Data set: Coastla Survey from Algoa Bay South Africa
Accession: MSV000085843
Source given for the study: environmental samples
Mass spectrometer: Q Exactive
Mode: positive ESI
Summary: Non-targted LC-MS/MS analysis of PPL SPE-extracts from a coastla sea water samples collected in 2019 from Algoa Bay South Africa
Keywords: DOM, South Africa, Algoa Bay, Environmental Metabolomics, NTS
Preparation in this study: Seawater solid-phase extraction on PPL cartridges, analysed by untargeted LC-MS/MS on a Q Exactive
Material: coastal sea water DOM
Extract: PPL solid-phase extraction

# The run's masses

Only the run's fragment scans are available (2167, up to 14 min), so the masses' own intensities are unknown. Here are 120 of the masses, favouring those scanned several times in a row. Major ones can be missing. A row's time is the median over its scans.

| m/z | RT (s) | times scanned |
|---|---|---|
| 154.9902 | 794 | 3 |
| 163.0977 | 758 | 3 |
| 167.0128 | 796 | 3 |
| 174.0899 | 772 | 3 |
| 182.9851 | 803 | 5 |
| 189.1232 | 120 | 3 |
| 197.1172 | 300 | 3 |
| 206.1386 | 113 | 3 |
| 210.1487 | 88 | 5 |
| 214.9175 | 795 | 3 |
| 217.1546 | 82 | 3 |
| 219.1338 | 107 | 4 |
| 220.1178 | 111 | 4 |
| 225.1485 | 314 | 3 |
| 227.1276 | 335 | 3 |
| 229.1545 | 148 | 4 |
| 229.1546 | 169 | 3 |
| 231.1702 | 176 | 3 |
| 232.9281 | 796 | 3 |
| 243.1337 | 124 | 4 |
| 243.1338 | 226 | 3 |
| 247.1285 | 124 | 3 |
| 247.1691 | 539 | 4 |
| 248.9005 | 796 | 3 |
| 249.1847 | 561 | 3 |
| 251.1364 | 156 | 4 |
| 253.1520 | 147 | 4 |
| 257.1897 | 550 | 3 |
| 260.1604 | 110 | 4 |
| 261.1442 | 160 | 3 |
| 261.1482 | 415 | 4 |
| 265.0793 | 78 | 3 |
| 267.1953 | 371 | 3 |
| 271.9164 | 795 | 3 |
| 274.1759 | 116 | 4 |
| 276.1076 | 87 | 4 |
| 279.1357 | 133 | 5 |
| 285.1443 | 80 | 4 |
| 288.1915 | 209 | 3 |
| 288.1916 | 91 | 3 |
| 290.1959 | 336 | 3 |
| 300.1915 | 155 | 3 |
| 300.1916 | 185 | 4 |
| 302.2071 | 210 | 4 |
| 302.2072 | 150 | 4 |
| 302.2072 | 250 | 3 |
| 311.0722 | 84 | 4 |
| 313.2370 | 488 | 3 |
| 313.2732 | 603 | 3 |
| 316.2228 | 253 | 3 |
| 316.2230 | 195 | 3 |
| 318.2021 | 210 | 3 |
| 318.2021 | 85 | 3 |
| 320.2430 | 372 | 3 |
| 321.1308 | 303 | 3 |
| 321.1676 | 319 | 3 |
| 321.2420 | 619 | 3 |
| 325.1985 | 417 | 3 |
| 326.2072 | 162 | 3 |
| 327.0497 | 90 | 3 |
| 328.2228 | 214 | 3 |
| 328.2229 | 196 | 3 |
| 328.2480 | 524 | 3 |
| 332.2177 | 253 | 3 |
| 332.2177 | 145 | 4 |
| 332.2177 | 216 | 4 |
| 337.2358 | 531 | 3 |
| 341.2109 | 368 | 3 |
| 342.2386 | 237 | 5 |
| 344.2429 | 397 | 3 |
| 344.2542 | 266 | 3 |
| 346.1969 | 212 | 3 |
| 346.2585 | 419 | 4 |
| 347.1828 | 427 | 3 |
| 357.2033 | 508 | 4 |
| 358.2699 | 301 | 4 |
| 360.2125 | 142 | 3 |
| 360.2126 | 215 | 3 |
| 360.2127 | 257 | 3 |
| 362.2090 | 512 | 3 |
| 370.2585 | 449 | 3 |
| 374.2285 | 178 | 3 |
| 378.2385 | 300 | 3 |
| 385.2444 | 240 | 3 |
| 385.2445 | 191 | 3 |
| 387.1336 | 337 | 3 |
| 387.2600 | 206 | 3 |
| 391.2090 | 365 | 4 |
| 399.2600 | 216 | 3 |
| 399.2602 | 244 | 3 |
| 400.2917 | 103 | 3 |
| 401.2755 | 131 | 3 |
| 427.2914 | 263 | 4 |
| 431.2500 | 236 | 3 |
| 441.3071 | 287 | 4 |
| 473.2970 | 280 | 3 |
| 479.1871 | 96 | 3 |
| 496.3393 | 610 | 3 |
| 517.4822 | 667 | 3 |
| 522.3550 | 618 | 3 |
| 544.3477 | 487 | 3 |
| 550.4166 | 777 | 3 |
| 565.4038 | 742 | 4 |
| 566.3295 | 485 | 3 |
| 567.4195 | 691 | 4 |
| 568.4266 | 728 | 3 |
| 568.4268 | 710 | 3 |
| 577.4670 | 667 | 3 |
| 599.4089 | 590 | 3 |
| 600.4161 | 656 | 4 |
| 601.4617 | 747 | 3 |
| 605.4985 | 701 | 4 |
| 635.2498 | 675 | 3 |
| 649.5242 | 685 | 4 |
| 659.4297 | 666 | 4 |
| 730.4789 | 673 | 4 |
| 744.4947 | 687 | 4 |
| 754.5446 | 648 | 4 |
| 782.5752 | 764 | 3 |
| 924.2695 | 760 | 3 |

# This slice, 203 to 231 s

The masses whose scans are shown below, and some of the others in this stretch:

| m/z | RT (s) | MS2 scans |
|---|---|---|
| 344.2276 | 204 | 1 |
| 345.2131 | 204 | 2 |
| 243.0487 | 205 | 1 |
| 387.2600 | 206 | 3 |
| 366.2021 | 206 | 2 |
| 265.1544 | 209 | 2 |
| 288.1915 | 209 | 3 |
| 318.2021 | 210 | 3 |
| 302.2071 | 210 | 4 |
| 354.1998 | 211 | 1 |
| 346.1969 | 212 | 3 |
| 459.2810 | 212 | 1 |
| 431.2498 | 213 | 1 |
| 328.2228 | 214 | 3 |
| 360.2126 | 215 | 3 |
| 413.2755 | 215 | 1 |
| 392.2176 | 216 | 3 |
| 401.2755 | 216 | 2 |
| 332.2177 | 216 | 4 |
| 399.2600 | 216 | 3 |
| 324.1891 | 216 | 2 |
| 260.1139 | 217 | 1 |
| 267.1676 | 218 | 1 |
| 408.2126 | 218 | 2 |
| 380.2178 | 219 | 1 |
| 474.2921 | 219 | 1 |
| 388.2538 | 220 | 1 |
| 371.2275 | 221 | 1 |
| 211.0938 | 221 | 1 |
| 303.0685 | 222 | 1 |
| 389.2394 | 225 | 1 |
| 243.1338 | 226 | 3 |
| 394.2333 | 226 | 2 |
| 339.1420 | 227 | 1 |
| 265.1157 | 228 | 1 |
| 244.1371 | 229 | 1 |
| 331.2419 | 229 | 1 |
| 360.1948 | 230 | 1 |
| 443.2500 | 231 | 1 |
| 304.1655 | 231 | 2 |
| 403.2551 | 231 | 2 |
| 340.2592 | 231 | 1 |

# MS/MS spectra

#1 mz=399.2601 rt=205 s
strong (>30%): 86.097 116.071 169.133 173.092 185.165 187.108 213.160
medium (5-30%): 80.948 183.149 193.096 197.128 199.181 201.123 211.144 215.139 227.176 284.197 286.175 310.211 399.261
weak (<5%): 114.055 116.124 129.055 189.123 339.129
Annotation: Ion C19H35N4O5+, likely [M+H]+ of C19H34N4O5; structure open.
Peak assignments: 86.097: C5H12N+ | 114.055: C5H8NO2+ | 116.071: C5H10NO2+ | 129.055: C6H9O3+ | 169.133: C9H17N2O+ | 173.092: C7H13N2O3+ | 183.149: C10H19N2O+ | 185.165: C10H21N2O+ | 187.108: C8H15N2O3+ | 197.128: C10H17N2O2+ | 199.181: C11H23N2O+ | 201.123: C9H17N2O3+ | 211.144: C11H19N2O2+ | 213.160: C11H21N2O2+ | 215.139: C10H19N2O3+ | 227.176: C12H23N2O2+ | 284.197: C14H26N3O3+ | 399.261: C19H35N4O5+ (precursor)

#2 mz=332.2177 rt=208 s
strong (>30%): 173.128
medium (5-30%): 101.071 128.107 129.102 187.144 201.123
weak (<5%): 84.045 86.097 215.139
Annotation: Ion C15H30N3O5+, likely [M+H]+ of C15H29N3O5; structure open.
Peak assignments: 86.097: C5H12N+ | 101.071: C4H9N2O+ | 128.107: C7H14NO+ | 129.102: C6H13N2O+ | 173.128: C8H17N2O2+ | 187.144: C9H19N2O2+ | 201.123: C9H17N2O3+
Ranked candidates for C15H29N3O5 [M+H]+: Thr-Val-Leu, CC(C)CC(NC(=O)C(NC(=O)C(N)C(C)O)C(C)C)C(=O)O: 0.21 | Thr-Val-Ile, CCC(C)C(NC(=O)C(NC(=O)C(N)C(C)O)C(C)C)C(=O)O: 0.09 | not listed: 0.70

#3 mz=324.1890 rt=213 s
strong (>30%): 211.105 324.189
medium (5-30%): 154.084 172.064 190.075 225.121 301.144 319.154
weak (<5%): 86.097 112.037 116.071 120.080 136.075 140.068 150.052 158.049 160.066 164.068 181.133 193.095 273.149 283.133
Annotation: Ion C14H27N3NaO4+, likely [M+Na]+ of C14H27N3O4; structure open.
Peak assignments: 86.097: C5H12N+ | 112.037: C3H7NNaO2+ | 116.071: C5H10NO2+ | 140.068: C5H11NNaO2+ | 150.052: C6H9NNaO2+ | 154.084: C6H13NNaO2+ | 211.105: C8H16N2NaO3+ | 225.121: C9H18N2NaO3+ | 324.189: C14H27N3NaO4+ (precursor)

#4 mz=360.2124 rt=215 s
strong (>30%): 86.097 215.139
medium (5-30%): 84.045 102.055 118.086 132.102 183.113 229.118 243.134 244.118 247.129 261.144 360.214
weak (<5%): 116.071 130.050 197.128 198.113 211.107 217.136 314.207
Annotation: Tentatively Ile-Glu-Val, CCC(C)C(N)C(=O)NC(CCC(=O)O)C(=O)NC(C(=O)O)C(C)C or a related isomer (C16H29N3O6, [M+H]+).
Peak assignments: 84.045: C4H6NO+ | 86.097: C5H12N+ | 102.055: C4H8NO2+ | 118.086: C5H12NO2+ | 132.102: C6H14NO2+ | 183.113: C9H15N2O2+ | 198.113: C10H16NO3+ | 215.139: C10H19N2O3+ | 229.118: C10H17N2O4+ | 243.134: C11H19N2O4+ | 244.118: C11H18NO5+ | 247.129: C10H19N2O5+ | 261.144: C11H21N2O5+ | 360.214: C16H30N3O6+ (precursor)
Ranked candidates for C16H29N3O6 [M+H]+: Ile-Glu-Val, CCC(C)C(N)C(=O)NC(CCC(=O)O)C(=O)NC(C(=O)O)C(C)C: 0.43 | Leu-Glu-Val, CC(C)CC(N)C(=O)NC(CCC(=O)O)C(=O)NC(C(=O)O)C(C)C: 0.09 | not listed: 0.48

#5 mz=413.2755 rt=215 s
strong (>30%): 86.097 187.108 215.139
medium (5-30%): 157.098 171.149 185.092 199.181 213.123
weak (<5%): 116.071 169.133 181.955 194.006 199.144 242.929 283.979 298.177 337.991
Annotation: Ion C20H37N4O5+, likely [M+H]+ of C20H36N4O5; structure open.
Peak assignments: 86.097: C5H12N+ | 157.098: C7H13N2O2+ | 171.149: C9H19N2O+ | 185.092: C8H13N2O3+ | 187.108: C8H15N2O3+ | 199.181: C11H23N2O+ | 213.123: C10H17N2O3+ | 215.139: C10H19N2O3+

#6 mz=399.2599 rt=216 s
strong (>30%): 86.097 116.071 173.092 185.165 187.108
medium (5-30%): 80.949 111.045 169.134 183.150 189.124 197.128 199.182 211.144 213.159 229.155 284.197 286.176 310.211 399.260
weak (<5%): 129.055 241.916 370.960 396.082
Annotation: Ion C19H35N4O5+, likely [M+H]+ of C19H34N4O5; structure open. Likely class: Polypeptides.
Peak assignments: 86.097: C5H12N+ | 111.045: C6H7O2+ | 116.071: C5H10NO2+ | 129.055: C6H9O3+ | 169.134: C9H17N2O+ | 173.092: C7H13N2O3+ | 183.150: C10H19N2O+ | 185.165: C10H21N2O+ | 187.108: C8H15N2O3+ | 189.124: C8H17N2O3+ | 197.128: C10H17N2O2+ | 199.182: C11H23N2O+ | 211.144: C11H19N2O2+ | 229.155: C11H21N2O3+ | 284.197: C14H26N3O3+ | 286.176: C13H24N3O4+ | 399.260: C19H35N4O5+ (precursor)

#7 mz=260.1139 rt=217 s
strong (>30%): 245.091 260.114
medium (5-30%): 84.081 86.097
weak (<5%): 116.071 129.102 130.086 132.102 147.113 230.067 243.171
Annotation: Level 4: C12H13N5O2 | [M+H]+.
Peak assignments: 84.081: C5H10N+ | 230.067: C10H8N5O2+ | 245.091: C11H11N5O2+• | 260.114: C12H14N5O2+ (precursor)

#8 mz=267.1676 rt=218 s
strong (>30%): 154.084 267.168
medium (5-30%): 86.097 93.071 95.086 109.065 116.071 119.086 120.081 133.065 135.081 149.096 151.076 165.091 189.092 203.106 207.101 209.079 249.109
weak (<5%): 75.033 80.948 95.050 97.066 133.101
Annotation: Tentatively Leucylleucine, CC(C)CC(N)C(=O)NC(CC(C)C)C(=O)O or a related isomer (C12H24N2O3, [M+Na]+).
Peak assignments: 86.097: C5H12N+ | 93.071: C7H9+ | 95.050: C6H7O+ | 95.086: C7H11+ | 97.066: C6H9O+ | 109.065: C7H9O+ | 116.071: C5H10NO2+ | 119.086: C9H11+ | 120.081: C8H10N+ | 133.065: C9H9O+ | 133.101: C10H13+ | 135.081: C9H11O+ | 149.096: C10H13O+ | 151.076: C9H11O2+ | 154.084: C6H13NNaO2+ | 165.091: C10H13O2+ | 267.168: C12H24N2NaO3+ (precursor)
Ranked candidates for C12H24N2O3 [M+Na]+: Leucylleucine, CC(C)CC(N)C(=O)NC(CC(C)C)C(=O)O: 0.39 | not listed: 0.61

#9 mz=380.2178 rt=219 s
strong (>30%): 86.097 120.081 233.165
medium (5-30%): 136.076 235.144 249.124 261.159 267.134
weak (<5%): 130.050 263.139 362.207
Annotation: Ion C19H30N3O5+, likely [M+H]+ of C19H29N3O5; structure open. Likely class: Polypeptides.
Peak assignments: 86.097: C5H12N+ | 120.081: C8H10N+ | 136.076: C8H10NO+ | 233.165: C14H21N2O+ | 235.144: C13H19N2O2+ | 249.124: C13H17N2O3+ | 261.159: C15H21N2O2+ | 267.134: C13H19N2O4+ | 362.207: C19H28N3O4+
Ranked candidates for C19H29N3O5 [M+H]+: Ile-Phe-Thr, CCC(C)C(N)C(=O)NC(Cc1ccccc1)C(=O)NC(C(=O)O)C(C)O: 0.22 | Leu-Phe-Thr, CC(C)CC(N)C(=O)NC(Cc1ccccc1)C(=O)NC(C(=O)O)C(C)O: 0.19 | not listed: 0.59

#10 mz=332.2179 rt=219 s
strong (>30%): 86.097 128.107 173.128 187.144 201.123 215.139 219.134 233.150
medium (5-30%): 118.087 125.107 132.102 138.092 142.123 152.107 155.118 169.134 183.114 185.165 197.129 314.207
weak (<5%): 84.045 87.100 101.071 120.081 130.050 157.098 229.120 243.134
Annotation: Ion C15H30N3O5+, likely [M+H]+ of C15H29N3O5; structure open. Likely class: Polypeptides.
Peak assignments: 84.045: C4H6NO+ | 86.097: C5H12N+ | 118.087: C5H12NO2+ | 125.107: C7H13N2+ | 128.107: C7H14NO+ | 132.102: C6H14NO2+ | 138.092: C8H12NO+ | 142.123: C8H16NO+ | 152.107: C9H14NO+ | 155.118: C8H15N2O+ | 157.098: C7H13N2O2+ | 169.134: C9H17N2O+ | 173.128: C8H17N2O2+ | 183.114: C9H15N2O2+ | 185.165: C10H21N2O+ | 187.144: C9H19N2O2+ | 197.129: C10H17N2O2+ | 201.123: C9H17N2O3+ | 215.139: C10H19N2O3+ | 219.134: C9H19N2O4+ | 233.150: C10H21N2O4+ | 314.207: C15H28N3O4+
Ranked candidates for C15H29N3O5 [M+H]+: Val-Thr-Ile, CCC(C)C(NC(=O)C(NC(=O)C(N)C(C)C)C(C)O)C(=O)O: 0.08 | Val-Thr-Leu, CC(C)CC(NC(=O)C(NC(=O)C(N)C(C)C)C(C)O)C(=O)O: 0.06 | not listed: 0.86

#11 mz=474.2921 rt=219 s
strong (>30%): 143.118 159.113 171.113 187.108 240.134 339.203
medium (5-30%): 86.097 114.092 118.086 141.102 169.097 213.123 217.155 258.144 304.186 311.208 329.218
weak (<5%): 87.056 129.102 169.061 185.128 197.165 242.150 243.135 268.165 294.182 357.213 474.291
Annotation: Ion C21H40N5O7+, likely [M+H]+ of C21H39N5O7; structure open. Likely class: Carboxylic acids and derivatives.
Peak assignments: 86.097: C5H12N+ | 114.092: C6H12NO+ | 118.086: C5H12NO2+ | 141.102: C7H13N2O+ | 143.118: C7H15N2O+ | 159.113: C7H15N2O2+ | 169.097: C8H13N2O2+ | 171.113: C8H15N2O2+ | 187.108: C8H15N2O3+ | 213.123: C10H17N2O3+ | 217.155: C10H21N2O3+ | 240.134: C11H18N3O3+ | 258.144: C11H20N3O4+ | 304.186: C13H26N3O5+ | 311.208: C15H27N4O3+ | 329.218: C15H29N4O4+ | 339.203: C16H27N4O4+ | 474.291: C21H40N5O7+ (precursor)
Ranked candidates for C21H39N5O7 [M+H]+: CC(C)CC(NC(=O)CN)C(=O)NC(CO)C(=O)NC(C(=O)NC(C(=O)O)C(C)C)C(C)C (in silico): 0.19 | not listed: 0.81

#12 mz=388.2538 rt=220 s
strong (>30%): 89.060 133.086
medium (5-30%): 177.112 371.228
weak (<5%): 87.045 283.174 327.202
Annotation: [M+NH4]+ of C16H34O9: Octaethylene glycol, OCCOCCOCCOCCOCCOCCOCCOCCO. Likely class: Organooxygen compounds.
Peak assignments: 89.060: C4H9O2+ (piece *CCOCCO) | 133.086: C6H13O3+ (piece *CCOCCOCCO) | 177.112: C8H17O4+ (piece *CCOCCOCCOCCO) | 371.228: C16H35O9+
Ranked candidates for C16H34O9 [M+NH4]+: Octaethylene glycol, OCCOCCOCCOCCOCCOCCOCCOCCO: 0.91 | not listed: 0.09

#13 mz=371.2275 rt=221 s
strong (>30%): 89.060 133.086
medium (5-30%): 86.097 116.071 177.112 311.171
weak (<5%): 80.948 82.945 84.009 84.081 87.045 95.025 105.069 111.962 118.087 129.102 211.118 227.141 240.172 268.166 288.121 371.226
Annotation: Comes out with scan 12, and together they fit one molecule, C16H34O9, as [M+NH4]+ there and [M+H]+ here. Going by this scan only: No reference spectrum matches. Formula: undetermined. Low-mass fragments fit 133.086 C6H13O3+, 116.071 C5H10NO2+, 89.060 C4H9O2+, 86.097 C5H12N+. Often a marker: 133.086 (polyethylene glycol unit), 89.060 (polyethylene glycol unit), 86.097 (leucine or isoleucine immonium); isomers are possible.

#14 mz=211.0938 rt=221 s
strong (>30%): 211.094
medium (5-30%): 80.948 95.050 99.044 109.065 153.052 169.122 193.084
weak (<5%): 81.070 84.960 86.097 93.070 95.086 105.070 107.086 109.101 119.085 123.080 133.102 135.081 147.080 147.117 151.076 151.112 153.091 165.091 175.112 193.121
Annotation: Ion C9H16NaO4+, likely [M+Na]+ of C9H16O4; structure open.
Peak assignments: 81.070: C6H9+ | 93.070: C7H9+ | 95.050: C6H7O+ | 95.086: C7H11+ | 99.044: C5H7O2+ | 105.070: C8H9+ | 107.086: C8H11+ | 109.065: C7H9O+ | 109.101: C8H13+ | 119.085: C9H11+ | 123.080: C8H11O+ | 135.081: C9H11O+ | 151.076: C9H11O2+ | 153.052: C6H10NaO3+ | 153.091: C9H13O2+ | 193.084: C9H14NaO3+ | 211.094: C9H16NaO4+ (precursor)
Ranked candidates for C9H16O4 [M+Na]+: Azelaic acid, O=C(O)CCCCCCCC(=O)O: 0.28 | Eucommiol, OCCC1C(CO)=C(CO)CC1O: 0.05 | not listed: 0.67

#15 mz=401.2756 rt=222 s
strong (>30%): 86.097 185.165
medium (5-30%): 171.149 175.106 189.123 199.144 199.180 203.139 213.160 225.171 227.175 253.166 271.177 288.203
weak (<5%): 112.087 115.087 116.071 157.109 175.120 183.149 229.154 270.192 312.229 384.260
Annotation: Ion C19H37N4O5+, likely [M+H]+ of C19H36N4O5; structure open.
Peak assignments: 86.097: C5H12N+ | 171.149: C9H19N2O+ | 175.120: C6H15N4O2+ | 183.149: C10H19N2O+ | 185.165: C10H21N2O+ | 189.123: C8H17N2O3+ | 199.144: C10H19N2O2+ | 199.180: C11H23N2O+ | 203.139: C9H19N2O3+ | 213.160: C11H21N2O2+ | 225.171: C11H21N4O+ | 227.175: C12H23N2O2+ | 229.154: C11H21N2O3+ | 253.166: C12H21N4O2+ | 271.177: C12H23N4O3+

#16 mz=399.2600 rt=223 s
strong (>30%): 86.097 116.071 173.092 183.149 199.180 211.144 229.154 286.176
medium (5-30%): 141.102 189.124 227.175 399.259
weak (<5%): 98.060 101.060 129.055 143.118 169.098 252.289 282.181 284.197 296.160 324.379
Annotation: Ion C19H35N4O5+, likely [M+H]+ of C19H34N4O5; structure open.
Peak assignments: 86.097: C5H12N+ | 116.071: C5H10NO2+ | 141.102: C7H13N2O+ | 143.118: C7H15N2O+ | 173.092: C7H13N2O3+ | 183.149: C10H19N2O+ | 189.124: C8H17N2O3+ | 199.180: C11H23N2O+ | 211.144: C11H19N2O2+ | 227.175: C12H23N2O2+ | 229.154: C11H21N2O3+ | 286.176: C13H24N3O4+ | 399.259: C19H35N4O5+ (precursor)
Ranked candidates for C19H34N4O5 [M+H]+: CCC(C)C(N)C(=O)NC(CC(C)C)C(=O)NCC(=O)N1CCCC1C(=O)O (in silico): 0.08 | CC(C)CC(N)C(=O)NC(CC(C)C)C(=O)NCC(=O)N1CCCC1C(=O)O (in silico): 0.06 | not listed: 0.86

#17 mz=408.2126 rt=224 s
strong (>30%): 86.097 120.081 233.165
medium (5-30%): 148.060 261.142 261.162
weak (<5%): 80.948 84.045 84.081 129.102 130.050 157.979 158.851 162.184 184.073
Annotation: Ion C20H30N3O6+, likely [M+H]+ of C20H29N3O6; structure open. Likely class: Polypeptides.
Peak assignments: 86.097: C5H12N+ | 120.081: C8H10N+ | 148.060: C5H10NO4+ | 233.165: C14H21N2O+
Ranked candidates for C20H29N3O6 [M+H]+: Leu-Phe-Glu, CC(C)CC(N)C(=O)NC(Cc1ccccc1)C(=O)NC(CCC(=O)O)C(=O)O: 0.28 | Ile-Phe-Glu, CCC(C)C(N)C(=O)NC(Cc1ccccc1)C(=O)NC(CCC(=O)O)C(=O)O: 0.17 | not listed: 0.55

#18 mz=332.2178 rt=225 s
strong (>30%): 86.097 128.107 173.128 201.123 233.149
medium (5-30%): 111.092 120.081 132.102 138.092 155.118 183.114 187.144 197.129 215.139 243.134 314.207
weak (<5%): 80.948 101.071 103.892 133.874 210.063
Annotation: Ion C15H30N3O5+, likely [M+H]+ of C15H29N3O5; structure open. Likely class: Polypeptides.
Peak assignments: 86.097: C5H12N+ | 111.092: C6H11N2+ | 120.081: C8H10N+ | 128.107: C7H14NO+ | 132.102: C6H14NO2+ | 138.092: C8H12NO+ | 155.118: C8H15N2O+ | 173.128: C8H17N2O2+ | 183.114: C9H15N2O2+ | 187.144: C9H19N2O2+ | 197.129: C10H17N2O2+ | 201.123: C9H17N2O3+ | 215.139: C10H19N2O3+ | 233.149: C10H21N2O4+ | 243.134: C11H19N2O4+ | 314.207: C15H28N3O4+
Ranked candidates for C15H29N3O5 [M+H]+: Val-Thr-Ile, CCC(C)C(NC(=O)C(NC(=O)C(N)C(C)C)C(C)O)C(=O)O: 0.08 | Val-Thr-Leu, CC(C)CC(NC(=O)C(NC(=O)C(N)C(C)C)C(C)O)C(=O)O: 0.06 | not listed: 0.86

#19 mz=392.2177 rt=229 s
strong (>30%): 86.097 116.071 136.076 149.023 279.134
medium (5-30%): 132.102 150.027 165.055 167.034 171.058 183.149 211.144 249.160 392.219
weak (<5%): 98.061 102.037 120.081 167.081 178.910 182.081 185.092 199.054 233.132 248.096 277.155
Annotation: Ion formula probably C20H30N3O5+. This spectrum alone may not be enough to confirm it.
Peak assignments: 86.097: C5H12N+ | 116.071: C5H10NO2+ | 132.102: C6H14NO2+ | 136.076: C8H10NO+ | 149.023: C8H5O3+ | 165.055: C9H9O3+ | 167.034: C8H7O4+ | 182.081: C9H12NO3+ | 183.149: C10H19N2O+ | 211.144: C11H19N2O2+ | 249.160: C14H21N2O2+ | 277.155: C15H21N2O3+ | 279.134: C14H19N2O4+ | 392.219: C20H30N3O5+ (precursor)
Ranked candidates for C20H29N3O5 [M+H]+: Leu-Tyr-Pro, CC(C)CC(N)C(=O)NC(Cc1ccc(O)cc1)C(=O)N1CCCC1C(=O)O: 0.11 | Ile-Tyr-Pro, CCC(C)C(N)C(=O)NC(Cc1ccc(O)cc1)C(=O)N1CCCC1C(=O)O: 0.06 | not listed: 0.83

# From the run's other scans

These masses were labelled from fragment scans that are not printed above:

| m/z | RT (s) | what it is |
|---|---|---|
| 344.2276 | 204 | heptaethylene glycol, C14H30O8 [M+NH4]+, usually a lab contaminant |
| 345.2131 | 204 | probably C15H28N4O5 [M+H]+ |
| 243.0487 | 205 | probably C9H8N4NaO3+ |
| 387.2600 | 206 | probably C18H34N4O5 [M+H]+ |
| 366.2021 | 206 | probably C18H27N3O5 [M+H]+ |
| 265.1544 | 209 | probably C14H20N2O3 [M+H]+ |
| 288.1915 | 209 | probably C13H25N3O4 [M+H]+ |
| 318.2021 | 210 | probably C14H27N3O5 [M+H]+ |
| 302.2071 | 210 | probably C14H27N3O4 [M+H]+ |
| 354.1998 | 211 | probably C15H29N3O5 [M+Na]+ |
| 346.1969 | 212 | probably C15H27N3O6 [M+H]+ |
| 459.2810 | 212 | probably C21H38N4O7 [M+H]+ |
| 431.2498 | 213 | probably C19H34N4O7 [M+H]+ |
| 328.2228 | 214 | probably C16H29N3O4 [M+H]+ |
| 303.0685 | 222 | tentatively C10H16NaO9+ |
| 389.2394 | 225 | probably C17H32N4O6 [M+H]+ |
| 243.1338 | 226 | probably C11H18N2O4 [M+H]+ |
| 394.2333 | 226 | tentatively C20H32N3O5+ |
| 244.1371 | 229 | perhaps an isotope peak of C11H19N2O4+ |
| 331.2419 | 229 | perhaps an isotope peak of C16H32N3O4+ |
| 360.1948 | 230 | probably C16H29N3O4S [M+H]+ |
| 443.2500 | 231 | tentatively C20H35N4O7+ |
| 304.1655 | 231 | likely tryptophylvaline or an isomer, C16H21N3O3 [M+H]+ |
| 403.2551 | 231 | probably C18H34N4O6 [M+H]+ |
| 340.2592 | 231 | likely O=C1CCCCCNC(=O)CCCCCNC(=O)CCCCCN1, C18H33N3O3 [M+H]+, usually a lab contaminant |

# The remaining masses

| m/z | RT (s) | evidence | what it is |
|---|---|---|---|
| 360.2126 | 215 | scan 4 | tentatively Ile-Glu-Val or an isomer, C16H29N3O6 [M+H]+ |
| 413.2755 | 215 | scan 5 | probably C20H36N4O5 [M+H]+ |
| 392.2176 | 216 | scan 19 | tentatively C20H30N3O5+ |
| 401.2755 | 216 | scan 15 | probably C19H36N4O5 [M+H]+ |
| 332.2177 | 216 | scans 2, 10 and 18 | probably C15H29N3O5 [M+H]+ |
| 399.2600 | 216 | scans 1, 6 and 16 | probably C19H34N4O5 [M+H]+ |
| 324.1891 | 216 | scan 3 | probably C14H27N3O4 [M+Na]+ |
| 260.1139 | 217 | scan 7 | probably C12H13N5O2 [M+H]+ |
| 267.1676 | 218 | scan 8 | tentatively Leucylleucine or an isomer, C12H24N2O3 [M+Na]+ |
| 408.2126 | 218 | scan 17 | probably C20H29N3O6 [M+H]+ |
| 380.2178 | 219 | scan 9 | probably C19H29N3O5 [M+H]+ |
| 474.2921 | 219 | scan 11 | probably C21H39N5O7 [M+H]+ |
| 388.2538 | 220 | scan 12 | Octaethylene glycol, C16H34O9 [M+NH4]+, usually a lab contaminant |
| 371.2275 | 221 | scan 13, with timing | probably [M+H]+ of the molecule that gives 388.2538 (Octaethylene glycol), usually a lab contaminant |
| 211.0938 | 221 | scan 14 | probably C9H16O4 [M+Na]+ |
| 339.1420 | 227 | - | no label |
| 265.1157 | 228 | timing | probably [M+Na]+ of the molecule that gives 243.1338 (C11H18N2O4) |

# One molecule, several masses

- At 220 s, 2 masses probably come from one molecule, Octaethylene glycol (C16H34O9), usually a lab contaminant: 388.2538 [M+NH4]+ and 371.2275 [M+H]+.
- At 226 s, 2 masses probably come from one molecule, C11H18N2O4: 243.1338 [M+H]+ and 265.1157 [M+Na]+.